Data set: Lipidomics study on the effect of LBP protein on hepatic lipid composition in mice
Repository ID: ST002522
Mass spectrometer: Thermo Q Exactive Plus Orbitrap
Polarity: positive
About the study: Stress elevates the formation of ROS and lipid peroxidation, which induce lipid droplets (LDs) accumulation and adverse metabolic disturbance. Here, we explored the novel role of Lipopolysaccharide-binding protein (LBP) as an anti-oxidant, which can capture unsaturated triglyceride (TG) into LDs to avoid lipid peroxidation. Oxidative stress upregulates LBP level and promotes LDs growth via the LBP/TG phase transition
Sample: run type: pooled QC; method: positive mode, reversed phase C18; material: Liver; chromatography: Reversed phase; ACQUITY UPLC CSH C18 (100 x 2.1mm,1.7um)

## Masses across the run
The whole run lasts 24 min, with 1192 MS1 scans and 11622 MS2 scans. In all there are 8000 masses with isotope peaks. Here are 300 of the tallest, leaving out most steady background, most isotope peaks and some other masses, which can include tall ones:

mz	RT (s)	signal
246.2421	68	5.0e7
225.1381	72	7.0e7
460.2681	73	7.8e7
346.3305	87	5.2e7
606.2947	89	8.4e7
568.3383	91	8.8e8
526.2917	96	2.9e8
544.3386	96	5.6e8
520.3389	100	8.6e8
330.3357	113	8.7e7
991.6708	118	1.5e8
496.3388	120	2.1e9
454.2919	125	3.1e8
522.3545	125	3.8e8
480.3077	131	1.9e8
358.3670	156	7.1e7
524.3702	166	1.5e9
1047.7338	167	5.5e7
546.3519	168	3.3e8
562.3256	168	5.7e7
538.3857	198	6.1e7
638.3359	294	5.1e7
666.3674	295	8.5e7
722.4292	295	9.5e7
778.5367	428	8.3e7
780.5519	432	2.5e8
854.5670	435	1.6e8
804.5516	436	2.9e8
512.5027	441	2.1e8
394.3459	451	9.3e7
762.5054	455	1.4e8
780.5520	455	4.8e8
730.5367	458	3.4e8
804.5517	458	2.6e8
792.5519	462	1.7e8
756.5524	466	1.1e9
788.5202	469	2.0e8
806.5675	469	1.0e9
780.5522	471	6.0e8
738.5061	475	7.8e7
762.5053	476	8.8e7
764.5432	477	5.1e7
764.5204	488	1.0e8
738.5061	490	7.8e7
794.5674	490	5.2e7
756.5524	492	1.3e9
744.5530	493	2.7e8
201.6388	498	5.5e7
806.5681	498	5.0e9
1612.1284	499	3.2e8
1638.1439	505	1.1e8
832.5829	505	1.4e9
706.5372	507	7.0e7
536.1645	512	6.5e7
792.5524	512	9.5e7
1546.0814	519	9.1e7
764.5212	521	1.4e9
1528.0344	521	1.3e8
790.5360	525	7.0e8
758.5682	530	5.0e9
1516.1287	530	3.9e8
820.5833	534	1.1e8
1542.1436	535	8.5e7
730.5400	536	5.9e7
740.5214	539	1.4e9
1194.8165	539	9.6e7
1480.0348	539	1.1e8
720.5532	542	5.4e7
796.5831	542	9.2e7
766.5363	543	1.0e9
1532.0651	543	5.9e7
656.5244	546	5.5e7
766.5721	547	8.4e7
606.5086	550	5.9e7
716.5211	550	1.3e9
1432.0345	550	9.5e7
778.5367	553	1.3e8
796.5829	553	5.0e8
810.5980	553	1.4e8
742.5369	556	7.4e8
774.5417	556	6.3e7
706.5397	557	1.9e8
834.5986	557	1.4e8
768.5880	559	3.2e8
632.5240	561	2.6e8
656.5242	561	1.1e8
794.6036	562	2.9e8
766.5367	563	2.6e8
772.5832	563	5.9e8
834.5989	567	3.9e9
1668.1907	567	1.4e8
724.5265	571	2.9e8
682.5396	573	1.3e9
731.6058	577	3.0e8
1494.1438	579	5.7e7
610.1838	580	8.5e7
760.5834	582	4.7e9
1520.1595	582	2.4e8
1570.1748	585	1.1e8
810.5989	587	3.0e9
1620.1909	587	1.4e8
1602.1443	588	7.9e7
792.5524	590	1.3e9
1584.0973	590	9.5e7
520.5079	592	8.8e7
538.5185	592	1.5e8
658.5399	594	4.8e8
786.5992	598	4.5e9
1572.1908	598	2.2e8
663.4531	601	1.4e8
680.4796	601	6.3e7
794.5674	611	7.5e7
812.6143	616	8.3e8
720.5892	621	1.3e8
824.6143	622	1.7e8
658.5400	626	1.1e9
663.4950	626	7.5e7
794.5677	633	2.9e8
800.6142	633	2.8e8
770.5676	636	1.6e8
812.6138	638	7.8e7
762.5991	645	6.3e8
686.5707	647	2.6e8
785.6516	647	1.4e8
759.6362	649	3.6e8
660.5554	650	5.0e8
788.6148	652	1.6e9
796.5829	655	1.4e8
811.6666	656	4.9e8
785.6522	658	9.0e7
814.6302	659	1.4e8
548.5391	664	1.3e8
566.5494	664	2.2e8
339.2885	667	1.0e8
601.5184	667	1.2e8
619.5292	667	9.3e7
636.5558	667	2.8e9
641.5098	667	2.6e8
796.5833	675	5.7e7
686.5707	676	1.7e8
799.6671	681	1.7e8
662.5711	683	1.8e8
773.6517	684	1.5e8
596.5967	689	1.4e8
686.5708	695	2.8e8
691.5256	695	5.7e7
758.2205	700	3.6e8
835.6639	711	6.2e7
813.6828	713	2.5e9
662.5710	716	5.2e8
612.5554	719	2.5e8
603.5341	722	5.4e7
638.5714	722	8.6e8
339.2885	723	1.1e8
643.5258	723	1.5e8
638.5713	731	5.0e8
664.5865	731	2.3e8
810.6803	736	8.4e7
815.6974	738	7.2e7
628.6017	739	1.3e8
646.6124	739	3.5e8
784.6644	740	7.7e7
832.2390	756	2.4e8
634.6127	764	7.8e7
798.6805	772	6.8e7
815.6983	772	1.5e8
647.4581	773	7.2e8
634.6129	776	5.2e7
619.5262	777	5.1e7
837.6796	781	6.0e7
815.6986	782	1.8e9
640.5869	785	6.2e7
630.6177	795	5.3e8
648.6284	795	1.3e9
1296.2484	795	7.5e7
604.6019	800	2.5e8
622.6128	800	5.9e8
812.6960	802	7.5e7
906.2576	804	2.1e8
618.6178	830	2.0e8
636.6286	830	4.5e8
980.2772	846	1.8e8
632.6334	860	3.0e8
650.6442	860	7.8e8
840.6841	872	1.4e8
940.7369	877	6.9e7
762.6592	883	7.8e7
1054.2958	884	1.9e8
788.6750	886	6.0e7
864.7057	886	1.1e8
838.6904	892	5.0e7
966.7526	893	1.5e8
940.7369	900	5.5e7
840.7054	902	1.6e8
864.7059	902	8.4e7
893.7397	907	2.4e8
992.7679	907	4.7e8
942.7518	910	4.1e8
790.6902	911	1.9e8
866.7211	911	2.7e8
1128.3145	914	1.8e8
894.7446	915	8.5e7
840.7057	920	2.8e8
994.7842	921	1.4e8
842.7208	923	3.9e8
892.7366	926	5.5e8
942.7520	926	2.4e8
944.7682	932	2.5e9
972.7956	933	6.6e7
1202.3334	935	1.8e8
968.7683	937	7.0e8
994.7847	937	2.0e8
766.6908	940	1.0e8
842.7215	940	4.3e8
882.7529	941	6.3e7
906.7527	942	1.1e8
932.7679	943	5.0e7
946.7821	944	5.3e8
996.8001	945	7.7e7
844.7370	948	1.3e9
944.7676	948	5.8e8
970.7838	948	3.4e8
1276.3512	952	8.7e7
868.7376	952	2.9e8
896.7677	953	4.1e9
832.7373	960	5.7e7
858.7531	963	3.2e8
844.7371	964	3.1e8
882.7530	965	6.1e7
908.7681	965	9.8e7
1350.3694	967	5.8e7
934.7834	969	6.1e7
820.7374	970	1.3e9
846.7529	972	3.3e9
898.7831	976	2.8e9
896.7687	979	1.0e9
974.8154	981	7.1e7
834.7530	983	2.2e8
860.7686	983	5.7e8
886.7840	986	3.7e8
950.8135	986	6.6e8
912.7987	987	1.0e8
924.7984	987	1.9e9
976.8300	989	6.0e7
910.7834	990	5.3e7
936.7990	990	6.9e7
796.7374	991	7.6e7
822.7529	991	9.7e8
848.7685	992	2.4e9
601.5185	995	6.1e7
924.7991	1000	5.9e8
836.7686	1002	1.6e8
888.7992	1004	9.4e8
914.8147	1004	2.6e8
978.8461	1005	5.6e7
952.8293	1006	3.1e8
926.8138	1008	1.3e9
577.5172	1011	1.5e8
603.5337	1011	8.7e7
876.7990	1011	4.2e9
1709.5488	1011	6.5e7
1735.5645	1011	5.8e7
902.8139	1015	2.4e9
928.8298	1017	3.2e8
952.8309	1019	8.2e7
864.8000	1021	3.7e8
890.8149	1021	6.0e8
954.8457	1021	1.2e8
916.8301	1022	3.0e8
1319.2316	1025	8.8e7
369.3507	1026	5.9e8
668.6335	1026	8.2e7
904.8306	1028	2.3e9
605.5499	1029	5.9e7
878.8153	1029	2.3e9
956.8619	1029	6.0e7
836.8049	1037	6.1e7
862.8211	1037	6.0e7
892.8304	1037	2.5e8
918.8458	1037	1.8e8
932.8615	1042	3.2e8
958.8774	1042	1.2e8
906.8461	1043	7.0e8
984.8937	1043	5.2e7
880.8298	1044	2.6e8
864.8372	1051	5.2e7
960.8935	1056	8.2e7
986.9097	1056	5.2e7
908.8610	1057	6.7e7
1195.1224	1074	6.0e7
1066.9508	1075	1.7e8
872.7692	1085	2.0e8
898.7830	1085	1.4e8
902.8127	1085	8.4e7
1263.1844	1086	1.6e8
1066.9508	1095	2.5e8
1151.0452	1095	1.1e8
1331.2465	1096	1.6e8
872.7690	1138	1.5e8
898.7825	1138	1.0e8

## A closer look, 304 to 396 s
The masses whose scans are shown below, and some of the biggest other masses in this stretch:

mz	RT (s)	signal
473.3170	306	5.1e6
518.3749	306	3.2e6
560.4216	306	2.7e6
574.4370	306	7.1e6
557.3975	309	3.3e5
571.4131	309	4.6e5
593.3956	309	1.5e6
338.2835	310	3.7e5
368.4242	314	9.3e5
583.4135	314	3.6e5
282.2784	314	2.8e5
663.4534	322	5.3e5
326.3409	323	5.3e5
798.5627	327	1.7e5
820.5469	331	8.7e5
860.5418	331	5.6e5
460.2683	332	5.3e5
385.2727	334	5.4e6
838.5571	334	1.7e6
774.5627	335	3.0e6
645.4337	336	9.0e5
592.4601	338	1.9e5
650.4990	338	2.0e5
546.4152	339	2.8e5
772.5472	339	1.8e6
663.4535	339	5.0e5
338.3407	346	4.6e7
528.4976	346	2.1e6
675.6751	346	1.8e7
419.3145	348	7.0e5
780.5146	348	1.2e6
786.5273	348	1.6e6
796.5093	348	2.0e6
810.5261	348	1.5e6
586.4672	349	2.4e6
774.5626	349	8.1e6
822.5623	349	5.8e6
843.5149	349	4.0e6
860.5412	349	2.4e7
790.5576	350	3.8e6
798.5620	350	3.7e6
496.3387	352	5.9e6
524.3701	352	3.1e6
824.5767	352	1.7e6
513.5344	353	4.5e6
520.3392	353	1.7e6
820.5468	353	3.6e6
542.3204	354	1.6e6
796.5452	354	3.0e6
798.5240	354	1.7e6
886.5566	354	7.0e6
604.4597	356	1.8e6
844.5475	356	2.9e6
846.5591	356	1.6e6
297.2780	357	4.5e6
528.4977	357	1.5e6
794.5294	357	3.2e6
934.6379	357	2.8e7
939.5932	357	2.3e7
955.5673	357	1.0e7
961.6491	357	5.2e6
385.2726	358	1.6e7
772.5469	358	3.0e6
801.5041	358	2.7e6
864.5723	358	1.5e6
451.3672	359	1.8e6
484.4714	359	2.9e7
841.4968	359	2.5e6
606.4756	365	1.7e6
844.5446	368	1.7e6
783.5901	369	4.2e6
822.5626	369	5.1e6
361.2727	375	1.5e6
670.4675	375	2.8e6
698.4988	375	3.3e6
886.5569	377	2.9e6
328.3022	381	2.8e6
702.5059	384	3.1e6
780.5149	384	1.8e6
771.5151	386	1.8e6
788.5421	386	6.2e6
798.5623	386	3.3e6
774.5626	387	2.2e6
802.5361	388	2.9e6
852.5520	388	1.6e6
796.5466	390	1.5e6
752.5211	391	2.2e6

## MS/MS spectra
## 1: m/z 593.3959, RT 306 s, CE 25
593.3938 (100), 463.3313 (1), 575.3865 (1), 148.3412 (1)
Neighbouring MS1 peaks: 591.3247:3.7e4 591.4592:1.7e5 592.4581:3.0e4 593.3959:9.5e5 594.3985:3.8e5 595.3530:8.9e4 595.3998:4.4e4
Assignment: C31H58N2NaO5S+; most likely C31H58N2O5S as [M+Na]+. No structure assigned. Another ion of the same compound would help confirm this.
Peak formulas, by exact mass: 593.3938: C31H58N2NaO5S+ precursor; 575.3865: C31H56N2NaO4S+ (H2O lost)

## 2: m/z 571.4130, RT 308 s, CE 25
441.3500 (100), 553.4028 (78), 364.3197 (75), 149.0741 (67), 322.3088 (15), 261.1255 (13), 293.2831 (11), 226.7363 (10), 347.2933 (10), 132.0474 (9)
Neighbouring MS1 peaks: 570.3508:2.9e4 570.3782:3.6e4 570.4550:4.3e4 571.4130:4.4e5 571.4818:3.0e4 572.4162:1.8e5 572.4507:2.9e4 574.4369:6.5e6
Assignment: Comes out with scan 1, and the two masses fit one molecule, C31H58N2O5S, as [M+Na]+ there and [M+H]+ here. That would make the ion C31H59N2O5S+.
Ranked candidates for C31H58N2O5S [M+H]+: CCCCCCCCC=CCCCCCCCCCC(=O)SCCNC(=O)CCNC(=O)C(O)C(C)(C)CO (in silico): 0.16; not listed: 0.84
Peak formulas, by exact mass: 553.4028: C31H57N2O4S+ (H2O lost); 149.0741: C5H13N2OS+; 132.0474: C5H10NOS+

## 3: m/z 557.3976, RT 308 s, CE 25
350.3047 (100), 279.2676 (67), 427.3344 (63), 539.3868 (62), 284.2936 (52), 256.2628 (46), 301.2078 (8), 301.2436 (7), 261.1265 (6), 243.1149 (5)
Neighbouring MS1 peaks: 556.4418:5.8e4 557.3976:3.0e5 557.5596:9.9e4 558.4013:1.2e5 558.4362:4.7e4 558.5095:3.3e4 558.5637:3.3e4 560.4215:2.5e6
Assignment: Tentative composition C30H57N2O5S+.
Peak formulas, by exact mass: 539.3868: C30H55N2O4S+ (H2O lost); 350.3047: C22H40NO2+; 279.2676: C19H35O+; 261.1265: C11H21N2O3S+

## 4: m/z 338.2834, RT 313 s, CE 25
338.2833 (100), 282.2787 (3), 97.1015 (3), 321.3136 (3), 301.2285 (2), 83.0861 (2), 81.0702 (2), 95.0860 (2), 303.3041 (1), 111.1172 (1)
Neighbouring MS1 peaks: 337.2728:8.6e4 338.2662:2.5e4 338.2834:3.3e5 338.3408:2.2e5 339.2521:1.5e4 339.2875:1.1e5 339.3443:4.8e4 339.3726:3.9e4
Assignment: By mass alone: 111.1172 C8H15+, 97.1015 C7H13+, 95.0860 C7H11+, 83.0861 C6H11+, 81.0702 C6H9+.

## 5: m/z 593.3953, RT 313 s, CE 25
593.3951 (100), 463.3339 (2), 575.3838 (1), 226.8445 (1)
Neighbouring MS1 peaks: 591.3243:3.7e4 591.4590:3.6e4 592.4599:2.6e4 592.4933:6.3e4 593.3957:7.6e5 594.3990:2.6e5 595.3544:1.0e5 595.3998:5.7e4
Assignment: C31H58N2NaO5S+; most likely C31H58N2O5S as [M+Na]+. No structure assigned. Another ion of the same compound would help confirm this.
Peak formulas, by exact mass: 593.3951: C31H58N2NaO5S+ precursor; 575.3838: C31H56N2NaO4S+ (H2O lost); 463.3339: C25H48N2NaO2S+

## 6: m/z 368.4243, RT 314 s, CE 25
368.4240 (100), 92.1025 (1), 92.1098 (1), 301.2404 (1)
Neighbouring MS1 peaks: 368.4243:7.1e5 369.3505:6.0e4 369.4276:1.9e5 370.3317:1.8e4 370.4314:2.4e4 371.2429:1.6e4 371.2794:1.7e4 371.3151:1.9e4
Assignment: Tentative composition C25H54N+.

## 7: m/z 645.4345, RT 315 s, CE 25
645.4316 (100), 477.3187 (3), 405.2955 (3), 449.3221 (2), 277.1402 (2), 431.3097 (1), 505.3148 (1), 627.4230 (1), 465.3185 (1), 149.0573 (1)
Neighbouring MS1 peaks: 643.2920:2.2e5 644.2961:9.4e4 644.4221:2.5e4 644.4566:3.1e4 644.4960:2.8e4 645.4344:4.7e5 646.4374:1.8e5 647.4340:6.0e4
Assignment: Tentative composition C36H62NaO8+. Another ion of the same compound would help confirm this.

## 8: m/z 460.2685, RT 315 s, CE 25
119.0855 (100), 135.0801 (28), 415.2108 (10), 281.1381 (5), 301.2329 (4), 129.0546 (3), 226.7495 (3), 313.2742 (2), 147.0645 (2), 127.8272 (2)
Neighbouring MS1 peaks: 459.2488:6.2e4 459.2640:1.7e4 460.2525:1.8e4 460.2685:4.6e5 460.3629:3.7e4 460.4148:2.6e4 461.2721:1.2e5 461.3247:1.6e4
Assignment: Candidate ion formulas, none certain: C26H38NO6+ 0.89. Under C26H38NO6+: assigned ions: 415.2108 C24H31O6+, 281.1381 C15H21O5+, 135.0801 C9H11O+, 119.0855 C9H11+.

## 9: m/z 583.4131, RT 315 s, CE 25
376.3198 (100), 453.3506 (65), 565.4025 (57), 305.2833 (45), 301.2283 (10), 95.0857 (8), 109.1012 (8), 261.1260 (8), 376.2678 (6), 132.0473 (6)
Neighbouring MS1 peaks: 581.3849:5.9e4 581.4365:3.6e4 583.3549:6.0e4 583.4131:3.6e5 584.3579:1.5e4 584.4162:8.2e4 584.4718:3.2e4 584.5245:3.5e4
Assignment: Tentative composition C32H59N2O5S+.
Peak formulas, by exact mass: 565.4025: C32H57N2O4S+ (H2O lost); 453.3506: C26H49N2O2S+; 376.2678: C23H38NOS+; 305.2833: C21H37O+; 301.2283: C19H29N2O+; 132.0473: C5H10NOS+; 109.1012: C8H13+; 95.0857: C7H11+

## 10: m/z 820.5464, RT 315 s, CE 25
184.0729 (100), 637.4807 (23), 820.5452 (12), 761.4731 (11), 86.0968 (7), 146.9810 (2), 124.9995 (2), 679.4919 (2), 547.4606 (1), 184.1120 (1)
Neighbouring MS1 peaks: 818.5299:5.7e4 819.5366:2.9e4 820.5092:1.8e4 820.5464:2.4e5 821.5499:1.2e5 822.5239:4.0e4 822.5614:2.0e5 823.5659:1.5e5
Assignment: Probably PC 38:7;O, C46H78NO9P, as [M+H]+.
Peak formulas, by exact mass: 820.5452: C46H79NO9P+ precursor; 761.4731: C43H70O9P+ (C3H9N lost); 637.4807: C34H70O8P+; 184.0729: C5H15NO4P+; 86.0968: C5H12N+

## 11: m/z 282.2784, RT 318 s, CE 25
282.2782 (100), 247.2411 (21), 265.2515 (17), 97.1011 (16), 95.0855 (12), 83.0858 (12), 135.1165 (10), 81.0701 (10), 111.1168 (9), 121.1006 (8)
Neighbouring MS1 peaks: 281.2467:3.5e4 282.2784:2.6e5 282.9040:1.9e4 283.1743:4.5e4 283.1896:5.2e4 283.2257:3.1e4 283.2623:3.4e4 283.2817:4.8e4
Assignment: Composition C18H36NO+; not identified further. Likely class: Fatty Acyls.
Peak formulas, by exact mass: 282.2782: C18H36NO+ precursor; 135.1165: C10H15+; 121.1006: C9H13+; 111.1168: C8H15+; 97.1011: C7H13+; 95.0855: C7H11+; 83.0858: C6H11+; 81.0701: C6H9+

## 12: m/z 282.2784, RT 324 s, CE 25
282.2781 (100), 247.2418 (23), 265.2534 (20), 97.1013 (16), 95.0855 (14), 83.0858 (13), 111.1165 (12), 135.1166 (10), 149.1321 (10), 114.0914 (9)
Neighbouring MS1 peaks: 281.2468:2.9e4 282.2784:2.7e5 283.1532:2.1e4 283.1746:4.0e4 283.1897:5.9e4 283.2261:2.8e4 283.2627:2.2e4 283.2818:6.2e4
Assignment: C18H35NO, [M+H]+: FA 18:1 amide or an isomer (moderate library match). Double-bond position and branching are not determined. Belongs to fatty acid amide.
Peak formulas, by exact mass: 282.2781: C18H36NO+ precursor; 265.2534: C18H33O+ (NH3 lost); 247.2418: C18H31+ (H2O + NH3 lost); 149.1321: C11H17+; 135.1166: C10H15+; 114.0914: C6H12NO+; 111.1165: C8H15+; 97.1013: C7H13+; 95.0855: C7H11+; 83.0858: C6H11+

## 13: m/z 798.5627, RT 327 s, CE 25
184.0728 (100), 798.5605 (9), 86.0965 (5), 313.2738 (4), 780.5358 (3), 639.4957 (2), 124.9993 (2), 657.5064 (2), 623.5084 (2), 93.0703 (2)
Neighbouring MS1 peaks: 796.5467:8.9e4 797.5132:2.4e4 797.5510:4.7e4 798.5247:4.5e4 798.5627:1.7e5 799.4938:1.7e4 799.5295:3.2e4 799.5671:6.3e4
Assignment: [M+H]+ of PC 36:4;O, C44H80NO9P.
Peak formulas, by exact mass: 798.5605: C44H81NO9P+ precursor; 184.0728: C5H15NO4P+; 86.0965: C5H12N+

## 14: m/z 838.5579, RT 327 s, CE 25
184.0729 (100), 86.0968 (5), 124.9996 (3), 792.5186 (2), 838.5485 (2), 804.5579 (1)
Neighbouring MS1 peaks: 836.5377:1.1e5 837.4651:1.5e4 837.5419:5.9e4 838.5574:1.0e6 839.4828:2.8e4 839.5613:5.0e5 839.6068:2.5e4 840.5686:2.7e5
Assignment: Composition C46H81NO10P+; not identified further. Likely class: Glycerophospholipids.
Peak formulas, by exact mass: 184.0729: C5H15NO4P+; 86.0968: C5H12N+

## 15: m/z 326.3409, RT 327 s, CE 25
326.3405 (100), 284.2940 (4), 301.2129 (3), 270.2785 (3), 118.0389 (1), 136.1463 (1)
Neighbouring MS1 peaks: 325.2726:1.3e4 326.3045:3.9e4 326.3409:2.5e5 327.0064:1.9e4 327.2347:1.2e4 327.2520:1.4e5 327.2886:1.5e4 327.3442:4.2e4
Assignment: Composition C21H44NO+; not identified further.
Ranked candidates for C21H43NO [M+H]+: N-propan-2-yloctadecanamide, CCCCCCCCCCCCCCCCCC(=O)NC(C)C: 0.11; N-butyl-N-propyltetradecanamide, CCCCCCCCCCCCCC(=O)N(CCC)CCCC: 0.03; not listed: 0.86
Peak formulas, by exact mass: 326.3405: C21H44NO+ precursor; 284.2940: C18H38NO+ (C3H6 lost); 270.2785: C17H36NO+ (C4H8 lost)

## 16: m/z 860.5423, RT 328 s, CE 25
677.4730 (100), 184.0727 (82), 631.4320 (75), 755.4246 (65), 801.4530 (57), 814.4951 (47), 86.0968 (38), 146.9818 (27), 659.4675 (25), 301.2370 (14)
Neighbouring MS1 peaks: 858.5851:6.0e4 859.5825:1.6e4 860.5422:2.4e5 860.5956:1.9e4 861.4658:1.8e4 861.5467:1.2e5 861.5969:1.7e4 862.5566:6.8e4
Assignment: Composition C46H80NNaO10P+; not identified further. Likely class: Glycerophospholipids. Another ion of the same compound would help confirm this.
Peak formulas, by exact mass: 301.2370: C17H33O4+; 146.9818: C2H5NaO4P+; 86.0968: C5H12N+

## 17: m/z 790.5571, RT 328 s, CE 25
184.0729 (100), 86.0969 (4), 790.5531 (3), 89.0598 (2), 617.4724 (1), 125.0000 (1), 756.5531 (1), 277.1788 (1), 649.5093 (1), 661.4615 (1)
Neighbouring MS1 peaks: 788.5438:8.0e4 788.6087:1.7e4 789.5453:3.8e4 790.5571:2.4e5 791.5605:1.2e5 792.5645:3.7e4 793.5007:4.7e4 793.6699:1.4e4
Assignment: C42H81NO10P+; most likely C42H80NO10P as [M+H]+. No structure assigned. Likely class: Glycerophospholipids.
Peak formulas, by exact mass: 790.5531: C42H81NO10P+ precursor; 184.0729: C5H15NO4P+; 86.0969: C5H12N+

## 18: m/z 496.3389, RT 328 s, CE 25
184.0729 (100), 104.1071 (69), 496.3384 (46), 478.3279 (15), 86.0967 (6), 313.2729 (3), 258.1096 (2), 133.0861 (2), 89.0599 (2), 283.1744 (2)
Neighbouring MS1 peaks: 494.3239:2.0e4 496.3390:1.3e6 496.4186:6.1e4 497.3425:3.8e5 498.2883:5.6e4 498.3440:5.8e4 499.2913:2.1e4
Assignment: [M+H]+ of LPC 16:0, C24H50NO7P (rule-based lipid annotation). Branching and the place of the chain on the backbone are not determined.
Peak formulas, by exact mass: 496.3384: C24H51NO7P+ precursor; 478.3279: C24H49NO6P+ (H2O lost); 184.0729: C5H15NO4P+; 104.1071: C5H14NO+; 86.0967: C5H12N+

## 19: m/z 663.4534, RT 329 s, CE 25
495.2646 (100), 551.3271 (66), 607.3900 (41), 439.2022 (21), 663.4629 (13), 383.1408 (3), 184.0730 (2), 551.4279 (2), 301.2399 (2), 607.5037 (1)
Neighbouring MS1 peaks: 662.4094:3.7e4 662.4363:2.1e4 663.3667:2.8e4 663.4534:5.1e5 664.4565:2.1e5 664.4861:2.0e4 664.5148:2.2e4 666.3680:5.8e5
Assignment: Tris(2,4-di-tert-butylphenyl)phosphate, C42H63O4P, [M+H]+, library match (level 2). SMILES CC(C)(C)c1ccc(OP(=O)(Oc2ccc(C(C)(C)C)cc2C(C)(C)C)Oc2ccc(C(C)(C)C)cc2C(C)(C)C)c(C(C)(C)C)c1 Regioisomers cannot be ruled out by MS2. Compound class: Organic phosphoric acids and derivatives.
Peak formulas, by exact mass: 663.4629: C42H64O4P+ precursor; 607.3900: C38H56O4P+ (C4H8 lost); 551.3271: C34H48O4P+; 495.2646: C30H40O4P+; 439.2022: C26H32O4P+; 383.1408: C22H24O4P+

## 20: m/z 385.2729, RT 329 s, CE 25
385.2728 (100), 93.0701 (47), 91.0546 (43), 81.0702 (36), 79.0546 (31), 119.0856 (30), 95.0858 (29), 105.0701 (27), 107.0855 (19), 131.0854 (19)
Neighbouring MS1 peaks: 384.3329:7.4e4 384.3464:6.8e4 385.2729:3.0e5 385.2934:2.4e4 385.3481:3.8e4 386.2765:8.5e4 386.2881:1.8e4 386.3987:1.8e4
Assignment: Composition C25H37O3+; not identified further.
Peak formulas, by exact mass: 385.2728: C25H37O3+ precursor; 131.0854: C10H11+; 119.0856: C9H11+; 107.0855: C8H11+; 105.0701: C8H9+; 95.0858: C7H11+; 93.0701: C7H9+; 91.0546: C7H7+; 81.0702: C6H9+; 79.0546: C6H7+

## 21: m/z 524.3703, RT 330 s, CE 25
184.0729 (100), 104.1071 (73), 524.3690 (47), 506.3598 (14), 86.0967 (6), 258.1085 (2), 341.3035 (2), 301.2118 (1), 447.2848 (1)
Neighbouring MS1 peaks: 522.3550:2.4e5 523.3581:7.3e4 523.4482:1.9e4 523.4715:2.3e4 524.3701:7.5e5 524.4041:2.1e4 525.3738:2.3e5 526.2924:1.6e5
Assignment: Fragments are those of a lysophosphatidylcholine. Mass fits LPC 18:0, C26H54NO7P, as [M+H]+. Branching and the place of the chain on the backbone are not determined.
Peak formulas, by exact mass: 524.3690: C26H55NO7P+ precursor; 506.3598: C26H53NO6P+ (H2O lost); 184.0729: C5H15NO4P+; 104.1071: C5H14NO+; 86.0967: C5H12N+

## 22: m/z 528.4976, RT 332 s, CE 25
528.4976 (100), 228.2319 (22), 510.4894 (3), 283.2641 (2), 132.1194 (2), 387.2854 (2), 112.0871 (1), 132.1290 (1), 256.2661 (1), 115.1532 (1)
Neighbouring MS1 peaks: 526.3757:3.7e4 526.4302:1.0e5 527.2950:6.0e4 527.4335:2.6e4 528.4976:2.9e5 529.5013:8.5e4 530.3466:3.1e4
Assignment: Composition C32H66NO4+; not identified further.
Peak formulas, by exact mass: 528.4976: C32H66NO4+ precursor; 510.4894: C32H64NO3+ (H2O lost); 283.2641: C18H35O2+; 228.2319: C14H30NO+

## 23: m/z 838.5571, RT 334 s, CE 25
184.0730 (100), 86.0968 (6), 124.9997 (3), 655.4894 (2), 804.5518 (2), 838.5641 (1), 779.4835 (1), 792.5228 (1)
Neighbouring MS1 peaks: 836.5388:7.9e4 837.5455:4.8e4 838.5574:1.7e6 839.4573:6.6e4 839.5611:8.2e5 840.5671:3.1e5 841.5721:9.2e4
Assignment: Composition C46H81NO10P+; not identified further. Likely class: Glycerophospholipids.
Peak formulas, by exact mass: 838.5641: C46H81NO10P+ precursor; 184.0730: C5H15NO4P+; 86.0968: C5H12N+

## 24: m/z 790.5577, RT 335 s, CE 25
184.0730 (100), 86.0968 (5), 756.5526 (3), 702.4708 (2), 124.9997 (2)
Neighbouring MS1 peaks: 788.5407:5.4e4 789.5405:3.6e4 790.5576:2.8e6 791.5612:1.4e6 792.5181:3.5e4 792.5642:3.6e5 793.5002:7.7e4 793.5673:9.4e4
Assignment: C42H81NO10P+; most likely C42H80NO10P as [M+H]+. No structure assigned. Likely class: Glycerophospholipids.
Peak formulas, by exact mass: 184.0730: C5H15NO4P+; 86.0968: C5H12N+

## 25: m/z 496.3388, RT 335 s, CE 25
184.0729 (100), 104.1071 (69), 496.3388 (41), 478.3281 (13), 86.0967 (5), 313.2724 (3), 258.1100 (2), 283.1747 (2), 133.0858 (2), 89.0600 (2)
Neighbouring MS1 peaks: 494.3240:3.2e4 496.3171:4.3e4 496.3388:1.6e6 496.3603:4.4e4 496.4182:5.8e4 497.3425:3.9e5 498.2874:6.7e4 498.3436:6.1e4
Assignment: Level 3: LPC 16:0 | C24H50NO7P | [M+H]+. Branching and the place of the chain on the backbone are not determined.
Peak formulas, by exact mass: 496.3388: C24H51NO7P+ precursor; 478.3281: C24H49NO6P+ (H2O lost); 184.0729: C5H15NO4P+; 104.1071: C5H14NO+; 86.0967: C5H12N+

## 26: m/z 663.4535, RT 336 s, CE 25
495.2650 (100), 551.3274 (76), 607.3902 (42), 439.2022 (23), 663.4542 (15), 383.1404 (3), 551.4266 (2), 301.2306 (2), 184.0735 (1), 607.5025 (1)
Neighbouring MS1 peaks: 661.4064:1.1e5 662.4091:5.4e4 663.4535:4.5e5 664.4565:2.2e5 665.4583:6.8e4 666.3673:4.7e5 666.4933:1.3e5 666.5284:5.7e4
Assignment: Level 2: Tris(2,4-di-tert-butylphenyl)phosphate | C42H63O4P | [M+H]+ | CC(C)(C)c1ccc(OP(=O)(Oc2ccc(C(C)(C)C)cc2C(C)(C)C)Oc2ccc(C(C)(C)C)cc2C(C)(C)C)c(C(C)(C)C)c1. Belongs to Organic phosphoric acids and derivatives.
Peak formulas, by exact mass: 663.4542: C42H64O4P+ precursor; 607.3902: C38H56O4P+ (C4H8 lost); 551.3274: C34H48O4P+; 495.2650: C30H40O4P+; 439.2022: C26H32O4P+; 383.1404: C22H24O4P+

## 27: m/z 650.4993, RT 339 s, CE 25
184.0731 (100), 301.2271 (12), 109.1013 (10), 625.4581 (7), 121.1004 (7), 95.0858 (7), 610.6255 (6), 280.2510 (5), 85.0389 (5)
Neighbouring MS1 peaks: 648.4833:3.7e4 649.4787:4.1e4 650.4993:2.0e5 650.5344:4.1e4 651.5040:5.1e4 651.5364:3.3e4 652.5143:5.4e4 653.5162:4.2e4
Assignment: By mass alone: 109.1013 C8H13+, 95.0858 C7H11+.

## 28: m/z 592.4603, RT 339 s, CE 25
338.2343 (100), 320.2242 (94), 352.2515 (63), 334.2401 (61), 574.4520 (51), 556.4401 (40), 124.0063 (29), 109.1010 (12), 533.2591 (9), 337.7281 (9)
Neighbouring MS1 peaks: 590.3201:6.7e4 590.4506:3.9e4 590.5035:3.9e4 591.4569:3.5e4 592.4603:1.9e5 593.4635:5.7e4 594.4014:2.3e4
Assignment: C32H66NO6S+; most likely C32H65NO6S as [M+H]+. No structure assigned.

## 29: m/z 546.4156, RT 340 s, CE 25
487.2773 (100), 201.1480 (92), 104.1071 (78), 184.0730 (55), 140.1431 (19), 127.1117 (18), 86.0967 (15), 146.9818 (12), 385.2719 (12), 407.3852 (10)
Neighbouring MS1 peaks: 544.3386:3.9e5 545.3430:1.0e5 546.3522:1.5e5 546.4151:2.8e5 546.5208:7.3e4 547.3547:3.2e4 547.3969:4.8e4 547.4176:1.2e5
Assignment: By mass alone: 140.1431 C9H18N+, 104.1071 C5H14NO+, 86.0967 C5H12N+. Commonly read as 104.1071 (choline), though other structures fit.

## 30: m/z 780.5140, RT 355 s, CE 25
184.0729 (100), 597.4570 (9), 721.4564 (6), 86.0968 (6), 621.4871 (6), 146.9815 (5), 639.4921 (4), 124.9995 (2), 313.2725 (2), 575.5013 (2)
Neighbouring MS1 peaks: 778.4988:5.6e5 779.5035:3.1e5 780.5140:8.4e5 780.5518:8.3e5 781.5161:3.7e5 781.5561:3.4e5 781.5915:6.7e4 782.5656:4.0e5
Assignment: Tentative composition C43H75NO9P+. Likely class: Glycerophospholipids.
Peak formulas, by exact mass: 639.4921: C41H68O3P+; 184.0729: C5H15NO4P+; 86.0968: C5H12N+

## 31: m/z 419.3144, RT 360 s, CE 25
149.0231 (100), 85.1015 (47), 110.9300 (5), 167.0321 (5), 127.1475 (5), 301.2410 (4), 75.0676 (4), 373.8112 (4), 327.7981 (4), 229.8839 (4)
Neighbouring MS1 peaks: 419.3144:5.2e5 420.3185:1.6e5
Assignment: Tentatively Diisononyl phthalate, CC(C)CCCCCCOC(=O)c1ccccc1C(=O)OCCCCCCC(C)C or a related isomer (C26H42O4, [M+H]+). Likely class: Benzene and substituted derivatives. A better scan would help confirm this.
Peak formulas, by exact mass: 149.0231: C8H5O3+; 127.1475: C9H19+; 85.1015: C6H13+

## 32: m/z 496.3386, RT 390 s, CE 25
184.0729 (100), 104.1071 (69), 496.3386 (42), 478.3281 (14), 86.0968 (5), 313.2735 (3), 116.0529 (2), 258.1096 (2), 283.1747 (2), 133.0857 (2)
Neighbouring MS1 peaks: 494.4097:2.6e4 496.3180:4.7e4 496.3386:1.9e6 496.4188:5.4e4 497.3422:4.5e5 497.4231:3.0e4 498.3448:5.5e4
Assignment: LPC 16:0, C24H50NO7P, [M+H]+; lysophosphatidylcholine by its class-specific fragments.
Peak formulas, by exact mass: 496.3386: C24H51NO7P+ precursor; 478.3281: C24H49NO6P+ (H2O lost); 184.0729: C5H15NO4P+; 104.1071: C5H14NO+; 86.0968: C5H12N+

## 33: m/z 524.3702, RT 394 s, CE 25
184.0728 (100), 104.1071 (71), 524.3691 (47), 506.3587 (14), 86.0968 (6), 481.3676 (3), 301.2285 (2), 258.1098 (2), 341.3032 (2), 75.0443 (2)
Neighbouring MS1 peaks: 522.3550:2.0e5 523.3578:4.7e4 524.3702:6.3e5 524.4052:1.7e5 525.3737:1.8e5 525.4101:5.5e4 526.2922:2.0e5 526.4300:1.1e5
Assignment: Level 3: LPC 18:0 | C26H54NO7P | [M+H]+. Branching and the place of the chain on the backbone are not determined.
Peak formulas, by exact mass: 524.3691: C26H55NO7P+ precursor; 184.0728: C5H15NO4P+; 104.1071: C5H14NO+; 86.0968: C5H12N+

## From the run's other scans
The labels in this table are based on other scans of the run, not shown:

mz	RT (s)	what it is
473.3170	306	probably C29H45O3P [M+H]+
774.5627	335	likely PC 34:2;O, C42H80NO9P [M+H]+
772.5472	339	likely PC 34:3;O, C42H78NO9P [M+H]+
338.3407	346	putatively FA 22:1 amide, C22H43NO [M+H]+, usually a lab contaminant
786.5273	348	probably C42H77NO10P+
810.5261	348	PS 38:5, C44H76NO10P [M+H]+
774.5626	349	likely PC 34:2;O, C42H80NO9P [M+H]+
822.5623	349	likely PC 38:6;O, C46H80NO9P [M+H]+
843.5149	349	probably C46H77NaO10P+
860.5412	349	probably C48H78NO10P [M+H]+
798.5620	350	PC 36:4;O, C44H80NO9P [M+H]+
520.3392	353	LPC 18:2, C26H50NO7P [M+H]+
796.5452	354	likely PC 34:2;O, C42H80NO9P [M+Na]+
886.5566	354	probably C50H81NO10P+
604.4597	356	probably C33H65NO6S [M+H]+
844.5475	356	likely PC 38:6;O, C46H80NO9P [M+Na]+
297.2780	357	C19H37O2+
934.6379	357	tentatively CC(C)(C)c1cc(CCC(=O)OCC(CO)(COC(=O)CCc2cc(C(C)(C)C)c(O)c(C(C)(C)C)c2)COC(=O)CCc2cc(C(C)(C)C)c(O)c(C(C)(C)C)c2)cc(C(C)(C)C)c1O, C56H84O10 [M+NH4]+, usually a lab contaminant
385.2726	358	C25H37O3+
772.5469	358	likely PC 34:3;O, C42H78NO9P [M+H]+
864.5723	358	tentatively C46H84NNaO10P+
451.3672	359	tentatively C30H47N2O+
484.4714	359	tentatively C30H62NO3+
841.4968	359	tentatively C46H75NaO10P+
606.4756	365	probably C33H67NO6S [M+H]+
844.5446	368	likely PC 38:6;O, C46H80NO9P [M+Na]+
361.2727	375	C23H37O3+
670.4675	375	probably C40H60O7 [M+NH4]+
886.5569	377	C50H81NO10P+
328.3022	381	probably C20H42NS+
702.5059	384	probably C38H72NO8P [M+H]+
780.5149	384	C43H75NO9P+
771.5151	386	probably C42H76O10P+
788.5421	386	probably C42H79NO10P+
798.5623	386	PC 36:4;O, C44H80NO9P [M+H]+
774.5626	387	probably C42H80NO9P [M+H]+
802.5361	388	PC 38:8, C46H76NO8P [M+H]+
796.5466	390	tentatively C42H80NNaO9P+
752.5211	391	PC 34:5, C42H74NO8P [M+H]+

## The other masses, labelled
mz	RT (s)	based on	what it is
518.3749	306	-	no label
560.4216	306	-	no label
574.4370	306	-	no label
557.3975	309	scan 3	tentatively C30H57N2O5S+
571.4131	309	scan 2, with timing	probably [M+H]+ of the molecule that gives 593.3956 (C31H58N2O5S)
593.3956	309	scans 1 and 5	probably C31H58N2O5S [M+Na]+
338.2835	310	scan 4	no label
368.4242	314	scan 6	tentatively C25H54N+
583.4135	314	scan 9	tentatively C32H59N2O5S+
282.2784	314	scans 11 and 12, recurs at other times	tentatively FA 18:1 amide or an isomer, C18H35NO [M+H]+, usually a lab contaminant (perhaps background, or a peak's tail)
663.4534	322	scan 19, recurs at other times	putatively Tris(2,4-di-tert-butylphenyl)phosphate, C42H63O4P [M+H]+, usually a lab contaminant (perhaps background, or a peak's tail)
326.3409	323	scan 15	C21H44NO+
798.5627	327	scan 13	PC 36:4;O, C44H80NO9P [M+H]+
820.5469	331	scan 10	likely PC 38:7;O, C46H78NO9P [M+H]+
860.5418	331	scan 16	probably C46H80NNaO10P+
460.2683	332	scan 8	no label
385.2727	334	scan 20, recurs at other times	C25H37O3+ (perhaps background, or a peak's tail)
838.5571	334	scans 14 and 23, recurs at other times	C46H81NO10P+ (perhaps background, or a peak's tail)
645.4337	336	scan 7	tentatively C36H62NaO8+
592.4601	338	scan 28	probably C32H65NO6S [M+H]+
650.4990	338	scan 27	no label
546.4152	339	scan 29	no label
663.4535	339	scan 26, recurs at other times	putatively Tris(2,4-di-tert-butylphenyl)phosphate, C42H63O4P [M+H]+, usually a lab contaminant (perhaps background, or a peak's tail)
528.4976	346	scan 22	C32H66NO4+
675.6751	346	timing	probably [2M+H]+ of the molecule that gives 338.3407 (putatively FA 22:1 amide), usually a lab contaminant
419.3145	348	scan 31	tentatively Diisononyl phthalate or an isomer, C26H42O4 [M+H]+, usually a lab contaminant
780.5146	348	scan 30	tentatively C43H75NO9P+
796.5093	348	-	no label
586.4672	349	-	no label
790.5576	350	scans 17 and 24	probably C42H80NO10P [M+H]+
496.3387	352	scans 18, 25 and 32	LPC 16:0, C24H50NO7P [M+H]+
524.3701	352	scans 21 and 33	LPC 18:0, C26H54NO7P [M+H]+
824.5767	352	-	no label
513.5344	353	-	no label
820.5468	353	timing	probably [M+Na]+ of the molecule that gives 798.5620 (PC 36:4;O)
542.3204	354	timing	probably [M+Na]+ of the molecule that gives 520.3392 (LPC 18:2)
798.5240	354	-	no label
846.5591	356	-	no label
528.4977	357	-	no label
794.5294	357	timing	probably [M+Na]+ of the molecule that gives 772.5469 (likely PC 34:3;O)
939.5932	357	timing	probably [M+Na]+ of the molecule that gives 934.6379 (C56H84O10), usually a lab contaminant
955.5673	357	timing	probably [M+K]+ of the molecule that gives 934.6379 (C56H84O10), usually a lab contaminant
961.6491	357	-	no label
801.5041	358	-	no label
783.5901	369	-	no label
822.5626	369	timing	probably [M+H]+ of the molecule that gives 844.5446 (likely PC 38:6;O)
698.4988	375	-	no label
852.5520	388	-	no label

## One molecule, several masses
- At 309 s, 2 masses probably come from one molecule, C31H58N2O5S: 593.3956 [M+Na]+ and 571.4131 [M+H]+.
- At 346 s, 2 masses probably come from one molecule, putatively FA 22:1 amide (C22H43NO), usually a lab contaminant: 338.3407 [M+H]+ and 675.6751 [2M+H]+.
- At 350 s, 2 masses probably come from one molecule, PC 36:4;O (C44H80NO9P): 798.5620 [M+H]+ and 820.5468 [M+Na]+.
- At 353 s, 2 masses probably come from one molecule, LPC 18:2 (C26H50NO7P): 520.3392 [M+H]+ and 542.3204 [M+Na]+.
- At 357 s, 3 masses probably come from one molecule, tentatively CC(C)(C)c1cc(CCC(=O)OCC(CO)(COC(=O)CCc2cc(C(C)(C)C)c(O)c(C(C)(C)C)c2)COC(=O)CCc2cc(C(C)(C)C)c(O)c(C(C)(C)C)c2)cc(C(C)(C)C)c1O (C56H84O10), usually a lab contaminant: 934.6379 [M+NH4]+, 939.5932 [M+Na]+ and 955.5673 [M+K]+.
- At 358 s, 2 masses probably come from one molecule, likely PC 34:3;O (C42H78NO9P): 772.5469 [M+H]+ and 794.5294 [M+Na]+.
- At 368 s, 2 masses probably come from one molecule, likely PC 38:6;O (C46H80NO9P): 844.5446 [M+Na]+ and 822.5626 [M+H]+.